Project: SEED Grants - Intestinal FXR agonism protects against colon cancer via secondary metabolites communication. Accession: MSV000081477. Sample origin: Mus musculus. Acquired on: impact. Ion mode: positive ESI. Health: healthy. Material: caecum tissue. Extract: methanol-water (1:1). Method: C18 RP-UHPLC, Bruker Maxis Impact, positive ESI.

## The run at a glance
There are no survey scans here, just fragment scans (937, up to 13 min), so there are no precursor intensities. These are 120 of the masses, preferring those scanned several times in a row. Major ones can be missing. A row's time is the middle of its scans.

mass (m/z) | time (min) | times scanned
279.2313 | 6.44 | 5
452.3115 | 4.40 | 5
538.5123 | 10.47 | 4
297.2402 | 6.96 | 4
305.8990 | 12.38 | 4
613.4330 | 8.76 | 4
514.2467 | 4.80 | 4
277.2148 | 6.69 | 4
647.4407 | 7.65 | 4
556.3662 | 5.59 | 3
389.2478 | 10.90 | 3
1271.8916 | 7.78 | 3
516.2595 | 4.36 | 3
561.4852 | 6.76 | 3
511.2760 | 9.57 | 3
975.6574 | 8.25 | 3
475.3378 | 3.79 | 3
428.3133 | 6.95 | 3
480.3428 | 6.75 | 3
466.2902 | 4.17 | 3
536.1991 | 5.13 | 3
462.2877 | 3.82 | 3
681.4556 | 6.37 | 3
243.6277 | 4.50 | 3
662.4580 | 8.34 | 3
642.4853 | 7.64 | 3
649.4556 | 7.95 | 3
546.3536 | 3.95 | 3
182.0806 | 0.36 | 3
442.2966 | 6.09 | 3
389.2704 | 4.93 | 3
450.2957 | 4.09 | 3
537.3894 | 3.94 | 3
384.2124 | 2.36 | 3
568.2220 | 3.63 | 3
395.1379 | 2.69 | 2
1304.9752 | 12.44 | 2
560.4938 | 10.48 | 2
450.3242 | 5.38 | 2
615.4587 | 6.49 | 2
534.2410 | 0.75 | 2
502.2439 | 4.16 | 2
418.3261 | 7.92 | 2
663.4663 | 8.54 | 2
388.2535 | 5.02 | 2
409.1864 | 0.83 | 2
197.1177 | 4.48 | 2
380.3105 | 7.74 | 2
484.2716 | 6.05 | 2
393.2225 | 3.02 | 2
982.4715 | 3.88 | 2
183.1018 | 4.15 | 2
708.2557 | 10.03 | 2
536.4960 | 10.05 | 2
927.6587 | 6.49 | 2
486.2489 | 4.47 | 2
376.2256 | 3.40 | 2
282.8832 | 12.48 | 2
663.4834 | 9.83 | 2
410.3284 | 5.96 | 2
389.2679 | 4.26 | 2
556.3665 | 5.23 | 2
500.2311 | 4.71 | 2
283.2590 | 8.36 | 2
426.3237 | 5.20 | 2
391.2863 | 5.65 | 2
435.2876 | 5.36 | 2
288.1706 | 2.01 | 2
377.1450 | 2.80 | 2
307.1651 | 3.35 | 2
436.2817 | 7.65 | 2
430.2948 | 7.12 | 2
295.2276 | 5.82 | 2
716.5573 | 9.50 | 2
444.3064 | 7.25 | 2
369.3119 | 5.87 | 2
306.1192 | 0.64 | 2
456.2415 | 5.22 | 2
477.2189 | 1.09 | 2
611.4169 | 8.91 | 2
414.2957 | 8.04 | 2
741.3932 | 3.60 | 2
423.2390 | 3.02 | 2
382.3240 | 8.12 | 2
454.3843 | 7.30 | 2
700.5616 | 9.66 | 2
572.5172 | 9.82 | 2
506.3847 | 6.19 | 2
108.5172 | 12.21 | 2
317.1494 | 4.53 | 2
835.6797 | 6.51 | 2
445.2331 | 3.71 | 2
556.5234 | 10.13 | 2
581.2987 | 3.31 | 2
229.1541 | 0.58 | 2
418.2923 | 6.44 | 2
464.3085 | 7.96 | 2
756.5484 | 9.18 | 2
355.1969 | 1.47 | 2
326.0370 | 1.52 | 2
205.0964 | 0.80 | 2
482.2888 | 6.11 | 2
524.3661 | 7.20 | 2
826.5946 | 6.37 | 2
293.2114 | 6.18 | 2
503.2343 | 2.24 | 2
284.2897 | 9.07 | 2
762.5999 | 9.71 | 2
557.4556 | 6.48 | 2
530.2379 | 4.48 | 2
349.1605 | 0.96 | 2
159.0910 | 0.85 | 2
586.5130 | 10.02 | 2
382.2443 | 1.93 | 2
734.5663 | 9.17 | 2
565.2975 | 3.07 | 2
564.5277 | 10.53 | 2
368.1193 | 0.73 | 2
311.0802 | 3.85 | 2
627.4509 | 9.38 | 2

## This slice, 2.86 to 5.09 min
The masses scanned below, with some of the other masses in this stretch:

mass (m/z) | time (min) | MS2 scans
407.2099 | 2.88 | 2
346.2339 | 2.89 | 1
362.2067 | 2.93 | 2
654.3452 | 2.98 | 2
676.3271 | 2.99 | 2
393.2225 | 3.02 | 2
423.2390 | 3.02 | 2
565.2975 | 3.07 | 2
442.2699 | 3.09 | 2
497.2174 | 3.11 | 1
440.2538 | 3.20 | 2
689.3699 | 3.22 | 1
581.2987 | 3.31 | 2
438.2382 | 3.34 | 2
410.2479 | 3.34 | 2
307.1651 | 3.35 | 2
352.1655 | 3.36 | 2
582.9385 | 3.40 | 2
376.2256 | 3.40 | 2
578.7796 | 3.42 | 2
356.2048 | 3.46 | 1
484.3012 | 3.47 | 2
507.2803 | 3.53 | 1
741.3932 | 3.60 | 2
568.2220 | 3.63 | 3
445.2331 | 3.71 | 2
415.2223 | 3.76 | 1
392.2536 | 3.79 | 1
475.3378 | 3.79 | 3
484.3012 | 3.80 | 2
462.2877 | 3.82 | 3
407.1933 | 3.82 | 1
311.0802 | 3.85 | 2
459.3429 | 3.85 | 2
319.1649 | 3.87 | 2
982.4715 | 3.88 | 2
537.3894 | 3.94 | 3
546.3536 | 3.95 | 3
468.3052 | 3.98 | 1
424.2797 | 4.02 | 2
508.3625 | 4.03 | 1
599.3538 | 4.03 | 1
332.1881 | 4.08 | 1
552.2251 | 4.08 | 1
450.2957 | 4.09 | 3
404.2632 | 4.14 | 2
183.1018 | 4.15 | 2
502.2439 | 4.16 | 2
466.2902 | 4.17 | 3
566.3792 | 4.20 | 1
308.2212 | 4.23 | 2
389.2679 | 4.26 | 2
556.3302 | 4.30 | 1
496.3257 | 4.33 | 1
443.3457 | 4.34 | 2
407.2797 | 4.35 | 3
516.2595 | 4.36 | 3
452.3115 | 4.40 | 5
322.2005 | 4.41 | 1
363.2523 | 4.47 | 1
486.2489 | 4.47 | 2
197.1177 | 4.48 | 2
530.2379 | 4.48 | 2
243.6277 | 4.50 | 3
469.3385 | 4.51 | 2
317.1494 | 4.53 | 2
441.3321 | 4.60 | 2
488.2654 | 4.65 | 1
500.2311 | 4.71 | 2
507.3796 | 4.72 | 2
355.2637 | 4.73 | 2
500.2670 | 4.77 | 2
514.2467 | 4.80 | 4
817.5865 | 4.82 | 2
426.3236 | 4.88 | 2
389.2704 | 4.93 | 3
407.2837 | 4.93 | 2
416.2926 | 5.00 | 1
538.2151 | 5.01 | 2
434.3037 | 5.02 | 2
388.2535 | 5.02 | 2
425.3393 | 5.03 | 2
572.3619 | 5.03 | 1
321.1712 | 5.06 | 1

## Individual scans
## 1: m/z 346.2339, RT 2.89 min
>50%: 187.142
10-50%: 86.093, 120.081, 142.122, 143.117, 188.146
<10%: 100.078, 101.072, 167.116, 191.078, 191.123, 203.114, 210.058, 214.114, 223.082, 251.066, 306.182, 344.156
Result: Likely formula C16H31N3O5 ([M+H]+, ion C16H32N3O5+). A better scan would help confirm this.
Possible structures for C16H31N3O5 [M+H]+ (probability):
  Thr-Ile-Leu, CCC(C)C(NC(=O)C(N)C(C)O)C(=O)NC(CC(C)C)C(=O)O, p=0.08
  Thr-Ile-Ile, CCC(C)C(NC(=O)C(NC(=O)C(N)C(C)O)C(C)CC)C(=O)O, p=0.06
  Thr-Leu-Ile, CCC(C)C(NC(=O)C(CC(C)C)NC(=O)C(N)C(C)O)C(=O)O, p=0.04
  Thr-Leu-Leu, CC(C)CC(NC(=O)C(CC(C)C)NC(=O)C(N)C(C)O)C(=O)O, p=0.04
  not listed, p=0.78
Peak formulas, by exact mass:
  187.142 C9H19N2O2+
  167.116 C9H15N2O+
  143.117 C7H15N2O+
  142.122 C8H16NO+
  120.081 C8H10N+
  101.072 C4H9N2O+

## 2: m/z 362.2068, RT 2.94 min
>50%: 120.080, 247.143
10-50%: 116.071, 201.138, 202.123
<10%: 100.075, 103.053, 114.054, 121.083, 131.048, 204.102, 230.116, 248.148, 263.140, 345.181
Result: Tentatively Val-Phe-Pro, CC(C)C(N)C(=O)NC(Cc1ccccc1)C(=O)N1CCCC1C(=O)O or a related isomer (C19H27N3O4, [M+H]+). Likely class: Carboxylic acids and derivatives.
Possible structures for C19H27N3O4 [M+H]+ (probability):
  Val-Phe-Pro, CC(C)C(N)C(=O)NC(Cc1ccccc1)C(=O)N1CCCC1C(=O)O, p=0.07
  Phe-Val-Pro, CC(C)C(NC(=O)C(N)Cc1ccccc1)C(=O)N1CCCC1C(=O)O, p=0.05
  not listed, p=0.88
Peak formulas, by exact mass:
  263.140 C14H19N2O3+ loss of C5H9NO
  247.143 C14H19N2O2+
  204.102 C12H14NO2+
  202.123 C13H16NO+
  201.138 C13H17N2+
  131.048 C9H7O+
  120.080 C8H10N+
  116.071 C5H10NO2+
  103.053 C8H7+
  100.075 C5H10NO+

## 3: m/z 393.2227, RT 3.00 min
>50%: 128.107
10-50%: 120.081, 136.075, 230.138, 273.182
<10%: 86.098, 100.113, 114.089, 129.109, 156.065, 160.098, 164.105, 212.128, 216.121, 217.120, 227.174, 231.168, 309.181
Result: Tentative composition C17H33N2O8+.
Peak formulas, by exact mass:
  309.181 C16H25N2O4+
  273.182 C13H25N2O4+
  231.168 C11H23N2O3+
  230.138 C11H20NO4+
  227.174 C12H23N2O2+
  212.128 C11H18NO3+
  164.105 C10H14NO+
  160.098 C7H14NO3+
  156.065 C7H10NO3+
  136.075 C8H10NO+
  128.107 C7H14NO+
  120.081 C8H10N+
  100.113 C6H14N+
  86.098 C5H12N+

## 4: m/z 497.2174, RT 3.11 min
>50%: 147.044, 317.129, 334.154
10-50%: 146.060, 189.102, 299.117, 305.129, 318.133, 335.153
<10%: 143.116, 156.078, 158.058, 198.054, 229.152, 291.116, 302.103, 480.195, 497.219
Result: The ion is C29H29N4O4+.
Peak formulas, by exact mass:
  497.219 C29H29N4O4+ precursor
  480.195 C29H26N3O4+ loss of NH3
  334.154 C20H20N3O2+
  291.116 C23H15+
  198.054 C12H8NO2+
  189.102 C11H13N2O+
  147.044 C9H7O2+
  146.060 C9H8NO+
  143.116 C7H15N2O+

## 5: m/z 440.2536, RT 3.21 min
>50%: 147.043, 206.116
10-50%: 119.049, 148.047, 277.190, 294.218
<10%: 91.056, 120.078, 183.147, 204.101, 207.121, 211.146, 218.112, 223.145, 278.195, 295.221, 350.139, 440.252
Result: Likely formula C25H33N3O4 ([M+H]+, ion C25H34N3O4+). Likely class: Cinnamic acids and derivatives.
Possible structures for C25H33N3O4 [M+H]+ (probability):
  NCCCCN(CCCNC(=O)CCc1ccc(O)cc1)C(=O)C=Cc1ccc(O)cc1 (in silico), p=0.13
  O=C(C=Cc1ccc(O)cc1)NCCCCNCCCNC(=O)CCc1ccc(O)cc1 (in silico), p=0.09
  not listed, p=0.78
Peak formulas, by exact mass:
  440.252 C25H34N3O4+ precursor
  277.190 C16H25N2O2+
  223.145 C12H19N2O2+
  218.112 C8H16N3O4+
  206.116 C12H16NO2+
  204.101 C12H14NO2+
  183.147 C10H19N2O+
  147.043 C9H7O2+
  119.049 C8H7O+
  91.056 C7H7+

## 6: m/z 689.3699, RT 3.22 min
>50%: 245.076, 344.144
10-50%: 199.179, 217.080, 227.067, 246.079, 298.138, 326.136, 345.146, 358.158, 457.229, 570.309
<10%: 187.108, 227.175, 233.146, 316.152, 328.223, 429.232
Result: Likely formula C30H52N6O12 ([M+H]+, ion C30H53N6O12+).
Peak formulas, by exact mass:
  570.309 C26H44N5O9+
  227.175 C12H23N2O2+
  199.179 C11H23N2O+
  187.108 C8H15N2O3+

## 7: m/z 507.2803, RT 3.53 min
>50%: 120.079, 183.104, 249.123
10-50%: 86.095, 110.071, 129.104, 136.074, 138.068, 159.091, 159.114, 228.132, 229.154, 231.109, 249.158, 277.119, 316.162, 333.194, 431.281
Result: Tentative composition C23H40N4NaO7+. This ion alone may not settle the call.
Peak formulas, by exact mass:
  316.162 C15H23N3NaO3+
  159.091 C10H11N2+
  129.104 C6H13N2O+
  110.071 C5H8N3+
  86.095 C5H12N+

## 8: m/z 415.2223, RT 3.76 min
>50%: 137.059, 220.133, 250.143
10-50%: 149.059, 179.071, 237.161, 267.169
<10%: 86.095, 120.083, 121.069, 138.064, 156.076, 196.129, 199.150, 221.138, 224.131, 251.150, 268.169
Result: Likely formula C23H30N2O5 ([M+H]+, ion C23H31N2O5+). Likely class: Phenols.
Possible structures for C23H30N2O5 [M+H]+ (probability):
  COc1cc(CCC(=O)NCCCCNC(=O)CCc2ccc(O)cc2)ccc1O (in silico), p=0.20
  not listed, p=0.80
Peak formulas, by exact mass:
  267.169 C14H23N2O3+
  250.143 C14H20NO3+
  220.133 C13H18NO2+
  199.150 C15H19+
  179.071 C10H11O3+
  149.059 C9H9O2+
  137.059 C8H9O2+

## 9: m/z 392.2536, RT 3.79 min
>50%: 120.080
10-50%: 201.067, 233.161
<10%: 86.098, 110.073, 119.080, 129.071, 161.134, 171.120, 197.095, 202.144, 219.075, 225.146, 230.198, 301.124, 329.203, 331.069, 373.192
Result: Likely formula C21H33N3O4 ([M+H]+, ion C21H34N3O4+).
Possible structures for C21H33N3O4 [M+H]+ (probability):
  Phe-Ile-Ile, CCC(C)C(NC(=O)C(NC(=O)C(N)Cc1ccccc1)C(C)CC)C(=O)O, p=0.15
  Leu-Phe-Leu, CC(C)CC(N)C(=O)NC(Cc1ccccc1)C(=O)NC(CC(C)C)C(=O)O, p=0.13
  Phe-Leu-Ile, CCC(C)C(NC(=O)C(CC(C)C)NC(=O)C(N)Cc1ccccc1)C(=O)O, p=0.12
  Ile-Phe-Leu, CCC(C)C(N)C(=O)NC(Cc1ccccc1)C(=O)NC(CC(C)C)C(=O)O, p=0.09
  Phe-Leu-Leu, CC(C)CC(NC(=O)C(CC(C)C)NC(=O)C(N)Cc1ccccc1)C(=O)O, p=0.09
  not listed, p=0.42
Peak formulas, by exact mass:
  225.146 C13H21O3+
  219.075 C11H11N2O3+
  202.144 C10H20NO3+
  197.095 C14H13O+
  161.134 C12H17+
  129.071 C10H9+
  120.080 C8H10N+
  119.080 C4H11N2O2+
  86.098 C5H12N+

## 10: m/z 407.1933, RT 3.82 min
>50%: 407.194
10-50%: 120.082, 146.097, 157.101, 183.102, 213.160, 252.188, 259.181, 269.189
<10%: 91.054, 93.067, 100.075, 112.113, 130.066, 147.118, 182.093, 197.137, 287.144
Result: Likely formula C22H28N2O4 ([M+Na]+, ion C22H28N2NaO4+). This ion alone may not settle the call.
Peak formulas, by exact mass:
  407.194 C22H28N2NaO4+ precursor
  287.144 C21H19O+
  259.181 C16H23N2O+
  183.102 C10H15O3+
  182.093 C11H13NNa+
  157.101 C12H13+
  147.118 C11H15+
  146.097 C10H12N+
  130.066 C9H8N+
  120.082 C8H10N+
  112.113 C7H14N+
  100.075 C5H10NO+
  91.054 C7H7+

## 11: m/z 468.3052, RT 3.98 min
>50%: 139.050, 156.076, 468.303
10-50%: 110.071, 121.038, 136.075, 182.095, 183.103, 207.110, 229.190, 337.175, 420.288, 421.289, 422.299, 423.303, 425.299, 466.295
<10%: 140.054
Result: Tentative composition C24H42N3O6+. A better scan would help confirm this.
Peak formulas, by exact mass:
  468.303 C24H42N3O6+ precursor
  425.299 C23H41N2O5+ loss of HNCO
  422.299 C23H40N3O4+ loss of CH2O2
  420.288 C23H38N3O4+ loss of CH4O2
  337.175 C17H25N2O5+
  229.190 C12H25N2O2+
  207.110 C11H15N2O2+
  182.095 C13H12N+
  156.076 C6H10N3O2+
  139.050 C6H7N2O2+
  136.075 C8H10NO+
  121.038 C6H5N2O+
  110.071 C5H8N3+

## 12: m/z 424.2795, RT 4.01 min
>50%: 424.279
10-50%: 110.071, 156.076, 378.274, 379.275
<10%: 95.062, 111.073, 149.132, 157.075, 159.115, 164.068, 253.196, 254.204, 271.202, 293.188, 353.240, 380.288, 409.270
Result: Likely formula C22H37N3O5 ([M+H]+, ion C22H38N3O5+). Likely class: Carboxylic acids and derivatives.
Possible structures for C22H37N3O5 [M+H]+ (probability):
  O=C(O)CCCCCCCCCCCCCCC(=O)NC(Cc1cnc[nH]1)C(=O)O (in silico), p=0.20
  not listed, p=0.80
Peak formulas, by exact mass:
  424.279 C22H38N3O5+ precursor
  380.288 C21H38N3O3+ loss of CO2
  378.274 C21H36N3O3+ loss of CH2O2
  353.240 C19H33N2O4+ loss of C3H5NO
  253.196 C19H25+
  159.115 C12H15+
  157.075 C10H9N2+
  156.076 C6H10N3O2+
  149.132 C11H17+
  110.071 C5H8N3+
  95.062 C5H7N2+

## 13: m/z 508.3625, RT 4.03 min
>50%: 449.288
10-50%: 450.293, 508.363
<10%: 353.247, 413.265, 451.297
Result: Tentative composition C29H50NO6+. A better scan would help confirm this.
Peak formulas, by exact mass:
  508.363 C29H50NO6+ precursor
  449.288 C26H41O6+ loss of C3H9N
  413.265 C26H37O4+

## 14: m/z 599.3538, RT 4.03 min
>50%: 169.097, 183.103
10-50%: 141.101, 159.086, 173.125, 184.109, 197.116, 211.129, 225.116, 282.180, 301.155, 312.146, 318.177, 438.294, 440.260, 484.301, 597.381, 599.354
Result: Likely formula C31H46N6O6 ([M+H]+, ion C31H47N6O6+). Likely class: Polypeptides. A better scan would help confirm this.
Peak formulas, by exact mass:
  599.354 C31H47N6O6+ precursor
  225.116 C13H13N4+
  183.103 C10H15O3+
  169.097 C8H13N2O2+
  159.086 C5H11N4O2+
  141.101 C7H13N2O+

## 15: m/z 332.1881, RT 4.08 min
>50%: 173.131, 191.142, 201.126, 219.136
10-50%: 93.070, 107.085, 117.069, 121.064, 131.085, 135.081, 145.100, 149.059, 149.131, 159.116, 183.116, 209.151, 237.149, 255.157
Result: Tentative composition C16H30NO4S+. A better scan would help confirm this.
Peak formulas, by exact mass:
  255.157 C14H23O4+ loss of C2H7NS
  237.149 C14H21O3+
  219.136 C14H19O2+
  209.151 C13H21O2+
  201.126 C14H17O+
  191.142 C13H19O+
  183.116 C14H15+
  173.131 C13H17+
  159.116 C12H15+
  149.131 C11H17+
  149.059 C9H9O2+
  145.100 C11H13+
  135.081 C9H11O+
  131.085 C10H11+
  121.064 C8H9O+
  117.069 C9H9+
  107.085 C8H11+
  93.070 C7H9+

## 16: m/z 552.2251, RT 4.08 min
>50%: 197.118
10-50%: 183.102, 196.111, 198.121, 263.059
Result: Tentative composition C23H38NO14+. A better scan would help confirm this.
Peak formulas, by exact mass:
  263.059 C6H15O11+
  197.118 C11H17O3+
  196.111 C14H14N+
  183.102 C10H15O3+

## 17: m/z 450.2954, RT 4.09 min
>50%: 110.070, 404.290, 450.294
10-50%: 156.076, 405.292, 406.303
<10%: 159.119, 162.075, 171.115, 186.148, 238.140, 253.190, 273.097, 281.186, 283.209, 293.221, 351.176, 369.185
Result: Tentative composition C24H40N3O5+. A better scan would help confirm this.
Peak formulas, by exact mass:
  450.294 C24H40N3O5+ precursor
  406.303 C23H40N3O3+ loss of CO2
  404.290 C23H38N3O3+ loss of CH2O2
  293.221 C17H29N2O2+
  281.186 C15H25N2O3+
  253.190 C14H25N2O2+
  238.140 C8H20N3O5+
  186.148 C10H20NO2+
  171.115 C13H15+
  162.075 C6H12NO4+
  156.076 C6H10N3O2+
  110.070 C5H8N3+

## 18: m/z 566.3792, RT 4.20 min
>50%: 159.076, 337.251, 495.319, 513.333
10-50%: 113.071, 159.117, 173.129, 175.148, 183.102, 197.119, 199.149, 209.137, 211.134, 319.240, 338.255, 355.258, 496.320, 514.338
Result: Likely formula C30H51N3O7 ([M+H]+, ion C30H52N3O7+). Likely class: Steroids and steroid derivatives.
Peak formulas, by exact mass:
  513.333 C30H45N2O5+ loss of 2 H2O + NH3
  495.319 C30H43N2O4+
  337.251 C19H33N2O3+
  319.240 C19H31N2O2+
  211.134 C12H19O3+
  209.137 C9H21O5+
  199.149 C15H19+
  183.102 C10H15O3+
  175.148 C13H19+
  173.129 C8H17N2O2+
  159.117 C12H15+
  159.076 C6H11N2O3+
  113.071 C5H9N2O+

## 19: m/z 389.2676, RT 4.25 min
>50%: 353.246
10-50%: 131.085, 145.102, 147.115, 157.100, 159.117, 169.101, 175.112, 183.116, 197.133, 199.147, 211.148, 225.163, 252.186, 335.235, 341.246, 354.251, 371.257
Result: Likely formula C24H40O6 ([M+H-2H2O]+, ion C24H37O4+).
Possible structures (probability):
  3beta,7alpha,12alpha-Trihydroxychol-5-en-24-oic Acid, CC(CCC(=O)O)C1CCC2C3C(O)C=C4CC(O)CCC4(C)C3CC(O)C12C as [M+H-H2O]+, p=0.11
  CC(CCC(=O)O)C1CCC2C3C(O)C(O)C4CC(O)CCC4(C)C3CC(O)C12C as [M+H-2H2O]+, p=0.05
  CC(CCC(=O)O)C1CCC2C3C(=O)C(O)C4CC(O)CCC4(C)C3CCC12C as [M+H-H2O]+, p=0.04
  not listed, p=0.80
Peak formulas, by exact mass:
  371.257 C24H35O3+ loss of H2O
  353.246 C24H33O2+ loss of 2 H2O
  341.246 C23H33O2+ loss of CH4O2
  335.235 C24H31O+ loss of 3 H2O
  225.163 C17H21+
  211.148 C16H19+
  199.147 C15H19+
  197.133 C15H17+
  183.116 C14H15+
  175.112 C12H15O+
  169.101 C13H13+
  159.117 C12H15+
  157.100 C12H13+
  147.115 C11H15+
  145.102 C11H13+
  131.085 C10H11+

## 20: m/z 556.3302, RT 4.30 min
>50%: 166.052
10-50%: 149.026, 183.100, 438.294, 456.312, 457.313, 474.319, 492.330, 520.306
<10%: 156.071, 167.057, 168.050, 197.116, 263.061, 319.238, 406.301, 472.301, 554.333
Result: Likely formula C29H49NO7S ([M+H]+, ion C29H50NO7S+).
Possible structures for C29H49NO7S [M+H]+ (probability):
  CC(CCC(=O)NC(CCS(C)=O)C(=O)O)C1CCC2C3C(O)C(O)C4CC(O)CCC4(C)C3CCC12C (in silico), p=0.18
  not listed, p=0.82
Peak formulas, by exact mass:
  520.306 C29H46NO5S+ loss of 2 H2O
  472.301 C28H42NO5+
  406.301 C21H44NO4S+
  197.116 C11H17O3+
  183.100 C10H15O3+
  168.050 C4H10NO6+
  166.052 C5H12NO3S+
  149.026 C5H9O3S+

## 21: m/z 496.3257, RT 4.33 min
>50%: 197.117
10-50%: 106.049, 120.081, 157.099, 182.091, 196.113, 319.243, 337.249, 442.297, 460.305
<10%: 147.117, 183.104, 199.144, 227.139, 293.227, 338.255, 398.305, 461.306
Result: Likely formula C27H45NO7 ([M+H]+, ion C27H46NO7+). Likely class: Steroids and steroid derivatives.
Peak formulas, by exact mass:
  460.305 C27H42NO5+ loss of 2 H2O
  442.297 C27H40NO4+ loss of 3 H2O
  398.305 C26H40NO2+
  337.249 C24H33O+
  319.243 C24H31+
  197.117 C11H17O3+
  196.113 C14H14N+
  157.099 C12H13+
  147.117 C11H15+
  120.081 C8H10N+
  106.049 C3H8NO3+

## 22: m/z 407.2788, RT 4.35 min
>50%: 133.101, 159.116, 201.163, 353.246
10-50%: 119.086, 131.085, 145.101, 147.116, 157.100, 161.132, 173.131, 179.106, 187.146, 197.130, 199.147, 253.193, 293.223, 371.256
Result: Likely formula C24H38O5 ([M+H]+, ion C24H39O5+). Likely class: Steroids and steroid derivatives.
Peak formulas, by exact mass:
  371.256 C24H35O3+ loss of 2 H2O
  353.246 C24H33O2+ loss of 3 H2O
  293.223 C22H29+
  201.163 C15H21+
  199.147 C15H19+
  197.130 C15H17+
  187.146 C14H19+
  179.106 C11H15O2+
  173.131 C13H17+
  161.132 C12H17+
  159.116 C12H15+
  157.100 C12H13+
  147.116 C11H15+
  145.101 C11H13+
  133.101 C10H13+
  131.085 C10H11+
  119.086 C9H11+

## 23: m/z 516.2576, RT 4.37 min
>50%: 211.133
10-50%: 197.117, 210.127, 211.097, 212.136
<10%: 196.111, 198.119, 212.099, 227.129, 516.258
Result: Tentative composition C28H38NO8+. A better scan would help confirm this.
Peak formulas, by exact mass:
  516.258 C28H38NO8+ precursor
  211.133 C12H19O3+
  211.097 C11H15O4+
  210.127 C15H16N+
  197.117 C11H17O3+
  196.111 C14H14N+

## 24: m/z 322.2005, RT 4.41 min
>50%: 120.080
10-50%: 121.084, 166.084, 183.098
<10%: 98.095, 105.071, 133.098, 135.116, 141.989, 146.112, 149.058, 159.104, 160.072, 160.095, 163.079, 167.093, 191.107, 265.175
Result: Likely formula C18H27NO4 ([M+H]+, ion C18H28NO4+).
Possible structures for C18H27NO4 [M+H]+ (probability):
  3-hydroxynonanoyl phenylalanine, CCCCCCC(O)CC(=O)NC(Cc1ccccc1)C(=O)O (in silico), p=0.05
  CCCCC(O)CCCC(=O)NC(Cc1ccccc1)C(=O)O (in silico), p=0.04
  CC(O)CCCCCCC(=O)NC(Cc1ccccc1)C(=O)O (in silico), p=0.03
  not listed, p=0.88
Peak formulas, by exact mass:
  191.107 C12H15O2+
  166.084 C9H12NO2+
  160.095 C7H14NO3+
  149.058 C9H9O2+
  135.116 C10H15+
  120.080 C8H10N+
  105.071 C8H9+
  98.095 C6H12N+

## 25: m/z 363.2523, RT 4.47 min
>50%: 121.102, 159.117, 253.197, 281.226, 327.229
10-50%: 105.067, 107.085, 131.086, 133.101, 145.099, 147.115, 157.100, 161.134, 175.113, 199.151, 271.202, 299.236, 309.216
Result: Tentative composition C22H35O4+. A better scan would help confirm this.
Possible structures (probability):
  Dinorhyocholic acid, CC(C(=O)O)C1CCC2C3C(O)C(O)C4CC(O)CCC4(C)C3CCC12C as [M+H-H2O]+, p=0.05
  CC1C(=O)OC2CC3C4CCC5CC(O)C(O)CC5(C)C4CCC3(C)C21 as [M+H]+, p=0.04
  CC(C(=O)O)C1CCC2C3CCC4CC(O)CCC4(C)C3C(=O)CC12C as [M+H]+, p=0.03
  Dinoravicholic acid, CC(C(=O)O)C1C(O)CC2C3C(O)CC4CC(O)CCC4(C)C3CCC21C as [M+H-H2O]+, p=0.03
  not listed, p=0.85
Peak formulas, by exact mass:
  327.229 C22H31O2+ loss of 2 H2O
  299.236 C21H31O+ loss of CH2O2 + H2O
  281.226 C21H29+
  271.202 C19H27O+ loss of C3H8O3
  253.197 C19H25+
  175.113 C12H15O+
  161.134 C12H17+
  159.117 C12H15+
  157.100 C12H13+
  147.115 C11H15+
  133.101 C10H13+
  131.086 C10H11+
  121.102 C9H13+
  107.085 C8H11+

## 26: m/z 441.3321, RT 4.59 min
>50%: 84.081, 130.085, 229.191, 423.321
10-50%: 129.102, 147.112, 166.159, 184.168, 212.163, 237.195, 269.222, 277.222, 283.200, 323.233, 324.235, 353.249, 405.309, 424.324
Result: Tentative composition C24H45N2O5+. Likely class: Carboxylic acids and derivatives.
Peak formulas, by exact mass:
  423.321 C24H43N2O4+ loss of H2O
  405.309 C24H41N2O3+ loss of 2 H2O
  283.200 C15H27N2O3+
  269.222 C15H29N2O2+
  237.195 C14H25N2O+
  229.191 C12H25N2O2+
  212.163 C12H22NO2+
  184.168 C11H22NO+
  166.159 C11H20N+
  147.112 C6H15N2O2+
  130.085 C6H12NO2+
  129.102 C6H13N2O+
  84.081 C5H10N+

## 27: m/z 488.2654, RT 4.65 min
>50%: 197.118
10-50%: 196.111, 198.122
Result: Tentative composition C27H38NO7+. A better scan would help confirm this.
Peak formulas, by exact mass:
  197.118 C11H17O3+
  196.111 C14H14N+

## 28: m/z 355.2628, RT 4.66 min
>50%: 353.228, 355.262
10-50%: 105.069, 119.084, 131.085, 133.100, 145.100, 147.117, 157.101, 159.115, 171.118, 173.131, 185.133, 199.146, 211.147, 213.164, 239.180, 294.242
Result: Likely formula C24H38O4 ([M+H-2H2O]+, ion C24H35O2+).
Peak formulas, by exact mass:
  355.262 C24H35O2+ precursor
  239.180 C18H23+
  213.164 C16H21+
  211.147 C16H19+
  199.146 C15H19+
  185.133 C14H17+
  173.131 C13H17+
  171.118 C13H15+
  159.115 C12H15+
  157.101 C12H13+
  147.117 C11H15+
  145.100 C11H13+
  133.100 C10H13+
  131.085 C10H11+
  119.084 C9H11+
  105.069 C8H9+

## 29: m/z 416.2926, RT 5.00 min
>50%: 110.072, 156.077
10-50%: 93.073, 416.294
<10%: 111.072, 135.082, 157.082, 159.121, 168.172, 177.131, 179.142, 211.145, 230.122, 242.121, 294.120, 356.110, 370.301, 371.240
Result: Likely formula C24H37N3O3 ([M+H]+, ion C24H38N3O3+). Likely class: Carboxylic acids and derivatives.
Peak formulas, by exact mass:
  416.294 C24H38N3O3+ precursor
  211.145 C11H19N2O2+
  179.142 C12H19O+
  168.172 C11H22N+
  156.077 C6H10N3O2+
  135.082 C9H11O+
  110.072 C5H8N3+

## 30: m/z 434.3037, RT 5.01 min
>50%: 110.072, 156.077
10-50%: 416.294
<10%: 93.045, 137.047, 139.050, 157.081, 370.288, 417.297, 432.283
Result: Likely formula C24H39N3O4 ([M+H]+, ion C24H40N3O4+). Likely class: Carboxylic acids and derivatives.
Peak formulas, by exact mass:
  416.294 C24H38N3O3+ loss of H2O
  370.288 C23H36N3O+ loss of CH2O2 + H2O
  156.077 C6H10N3O2+
  110.072 C5H8N3+

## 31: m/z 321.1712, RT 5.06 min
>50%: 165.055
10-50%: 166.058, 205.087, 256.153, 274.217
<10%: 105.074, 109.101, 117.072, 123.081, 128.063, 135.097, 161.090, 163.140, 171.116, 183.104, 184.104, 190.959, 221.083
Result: Tentative composition C18H25O5+.
Peak formulas, by exact mass:
  205.087 C12H13O3+
  171.116 C13H15+
  165.055 C9H9O3+
  123.081 C8H11O+
  117.072 C9H9+
  109.101 C8H13+

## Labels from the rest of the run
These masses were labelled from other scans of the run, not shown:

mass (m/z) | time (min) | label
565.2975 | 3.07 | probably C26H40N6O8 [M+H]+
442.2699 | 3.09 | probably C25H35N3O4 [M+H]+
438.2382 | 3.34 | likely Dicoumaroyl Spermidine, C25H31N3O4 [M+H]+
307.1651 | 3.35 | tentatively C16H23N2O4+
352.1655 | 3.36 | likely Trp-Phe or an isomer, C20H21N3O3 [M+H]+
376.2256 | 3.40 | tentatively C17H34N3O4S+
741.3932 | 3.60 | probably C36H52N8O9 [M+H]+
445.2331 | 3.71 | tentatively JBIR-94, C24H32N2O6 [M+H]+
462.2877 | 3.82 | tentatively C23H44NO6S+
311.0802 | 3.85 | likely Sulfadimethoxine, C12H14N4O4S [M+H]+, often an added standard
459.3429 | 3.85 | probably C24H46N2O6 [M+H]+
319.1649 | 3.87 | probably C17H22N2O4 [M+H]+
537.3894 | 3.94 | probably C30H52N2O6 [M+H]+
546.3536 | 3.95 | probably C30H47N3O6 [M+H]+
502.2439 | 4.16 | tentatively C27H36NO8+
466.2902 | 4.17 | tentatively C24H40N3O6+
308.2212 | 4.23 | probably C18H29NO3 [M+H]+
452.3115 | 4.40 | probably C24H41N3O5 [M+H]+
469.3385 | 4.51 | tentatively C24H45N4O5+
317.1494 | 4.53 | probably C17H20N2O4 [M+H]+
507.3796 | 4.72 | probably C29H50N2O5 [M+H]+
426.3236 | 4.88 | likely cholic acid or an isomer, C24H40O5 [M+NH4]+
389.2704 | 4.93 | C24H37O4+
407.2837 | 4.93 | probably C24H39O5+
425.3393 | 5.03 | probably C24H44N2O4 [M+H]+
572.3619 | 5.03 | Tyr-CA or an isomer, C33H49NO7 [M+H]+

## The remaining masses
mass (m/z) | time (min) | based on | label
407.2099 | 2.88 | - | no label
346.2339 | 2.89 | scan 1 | probably C16H31N3O5 [M+H]+
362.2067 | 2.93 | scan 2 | tentatively Val-Phe-Pro or an isomer, C19H27N3O4 [M+H]+
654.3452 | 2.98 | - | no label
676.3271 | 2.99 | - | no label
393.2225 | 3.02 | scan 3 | tentatively C17H33N2O8+
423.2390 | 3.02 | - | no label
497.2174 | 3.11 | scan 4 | C29H29N4O4+
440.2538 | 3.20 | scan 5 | probably C25H33N3O4 [M+H]+
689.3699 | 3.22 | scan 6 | probably C30H52N6O12 [M+H]+
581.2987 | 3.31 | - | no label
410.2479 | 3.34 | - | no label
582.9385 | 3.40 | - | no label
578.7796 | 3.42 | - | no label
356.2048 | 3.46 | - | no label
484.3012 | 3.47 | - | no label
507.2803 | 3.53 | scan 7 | tentatively C23H40N4NaO7+
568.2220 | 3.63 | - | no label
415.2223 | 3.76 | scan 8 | probably C23H30N2O5 [M+H]+
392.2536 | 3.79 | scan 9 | probably C21H33N3O4 [M+H]+
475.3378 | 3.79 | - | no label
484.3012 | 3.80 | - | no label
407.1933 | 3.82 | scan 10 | probably C22H28N2O4 [M+Na]+
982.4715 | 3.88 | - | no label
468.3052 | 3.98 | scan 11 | tentatively C24H42N3O6+
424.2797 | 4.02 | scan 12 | probably C22H37N3O5 [M+H]+
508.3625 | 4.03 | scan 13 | tentatively C29H50NO6+
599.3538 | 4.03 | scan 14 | probably C31H46N6O6 [M+H]+
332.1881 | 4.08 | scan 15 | tentatively C16H30NO4S+
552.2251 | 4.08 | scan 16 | tentatively C23H38NO14+
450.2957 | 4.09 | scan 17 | tentatively C24H40N3O5+
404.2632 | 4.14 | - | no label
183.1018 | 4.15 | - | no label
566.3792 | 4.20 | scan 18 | probably C30H51N3O7 [M+H]+
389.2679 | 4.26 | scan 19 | probably C24H40O6 [M+H-2H2O]+
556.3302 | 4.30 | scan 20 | probably C29H49NO7S [M+H]+
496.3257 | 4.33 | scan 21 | probably C27H45NO7 [M+H]+
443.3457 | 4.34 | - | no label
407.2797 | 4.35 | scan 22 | probably C24H38O5 [M+H]+
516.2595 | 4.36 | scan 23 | tentatively C28H38NO8+
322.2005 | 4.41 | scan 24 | probably C18H27NO4 [M+H]+
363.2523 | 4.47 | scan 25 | tentatively C22H35O4+
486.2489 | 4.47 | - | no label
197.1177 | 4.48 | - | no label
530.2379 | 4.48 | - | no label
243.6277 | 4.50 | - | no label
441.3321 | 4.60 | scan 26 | tentatively C24H45N2O5+
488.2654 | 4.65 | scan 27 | tentatively C27H38NO7+
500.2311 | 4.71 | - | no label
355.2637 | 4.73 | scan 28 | probably C24H38O4 [M+H-2H2O]+
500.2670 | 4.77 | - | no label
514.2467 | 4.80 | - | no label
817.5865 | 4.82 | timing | probably [2M+H]+ of the molecule that gives 426.3236 (likely cholic acid or an isomer)
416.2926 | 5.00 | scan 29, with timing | probably [M+H-H2O]+ of the molecule that gives 434.3037 (C24H39N3O4)
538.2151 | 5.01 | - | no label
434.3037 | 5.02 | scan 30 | probably C24H39N3O4 [M+H]+
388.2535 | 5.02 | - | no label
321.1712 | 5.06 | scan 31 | tentatively C18H25O5+

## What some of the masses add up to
- At 4.88 min, 2 masses probably come from one molecule, likely cholic acid or an isomer (C24H40O5): 426.3236 [M+NH4]+ and 817.5865 [2M+H]+.
- At 5.02 min, 2 masses probably come from one molecule, C24H39N3O4: 434.3037 [M+H]+ and 416.2926 [M+H-H2O]+.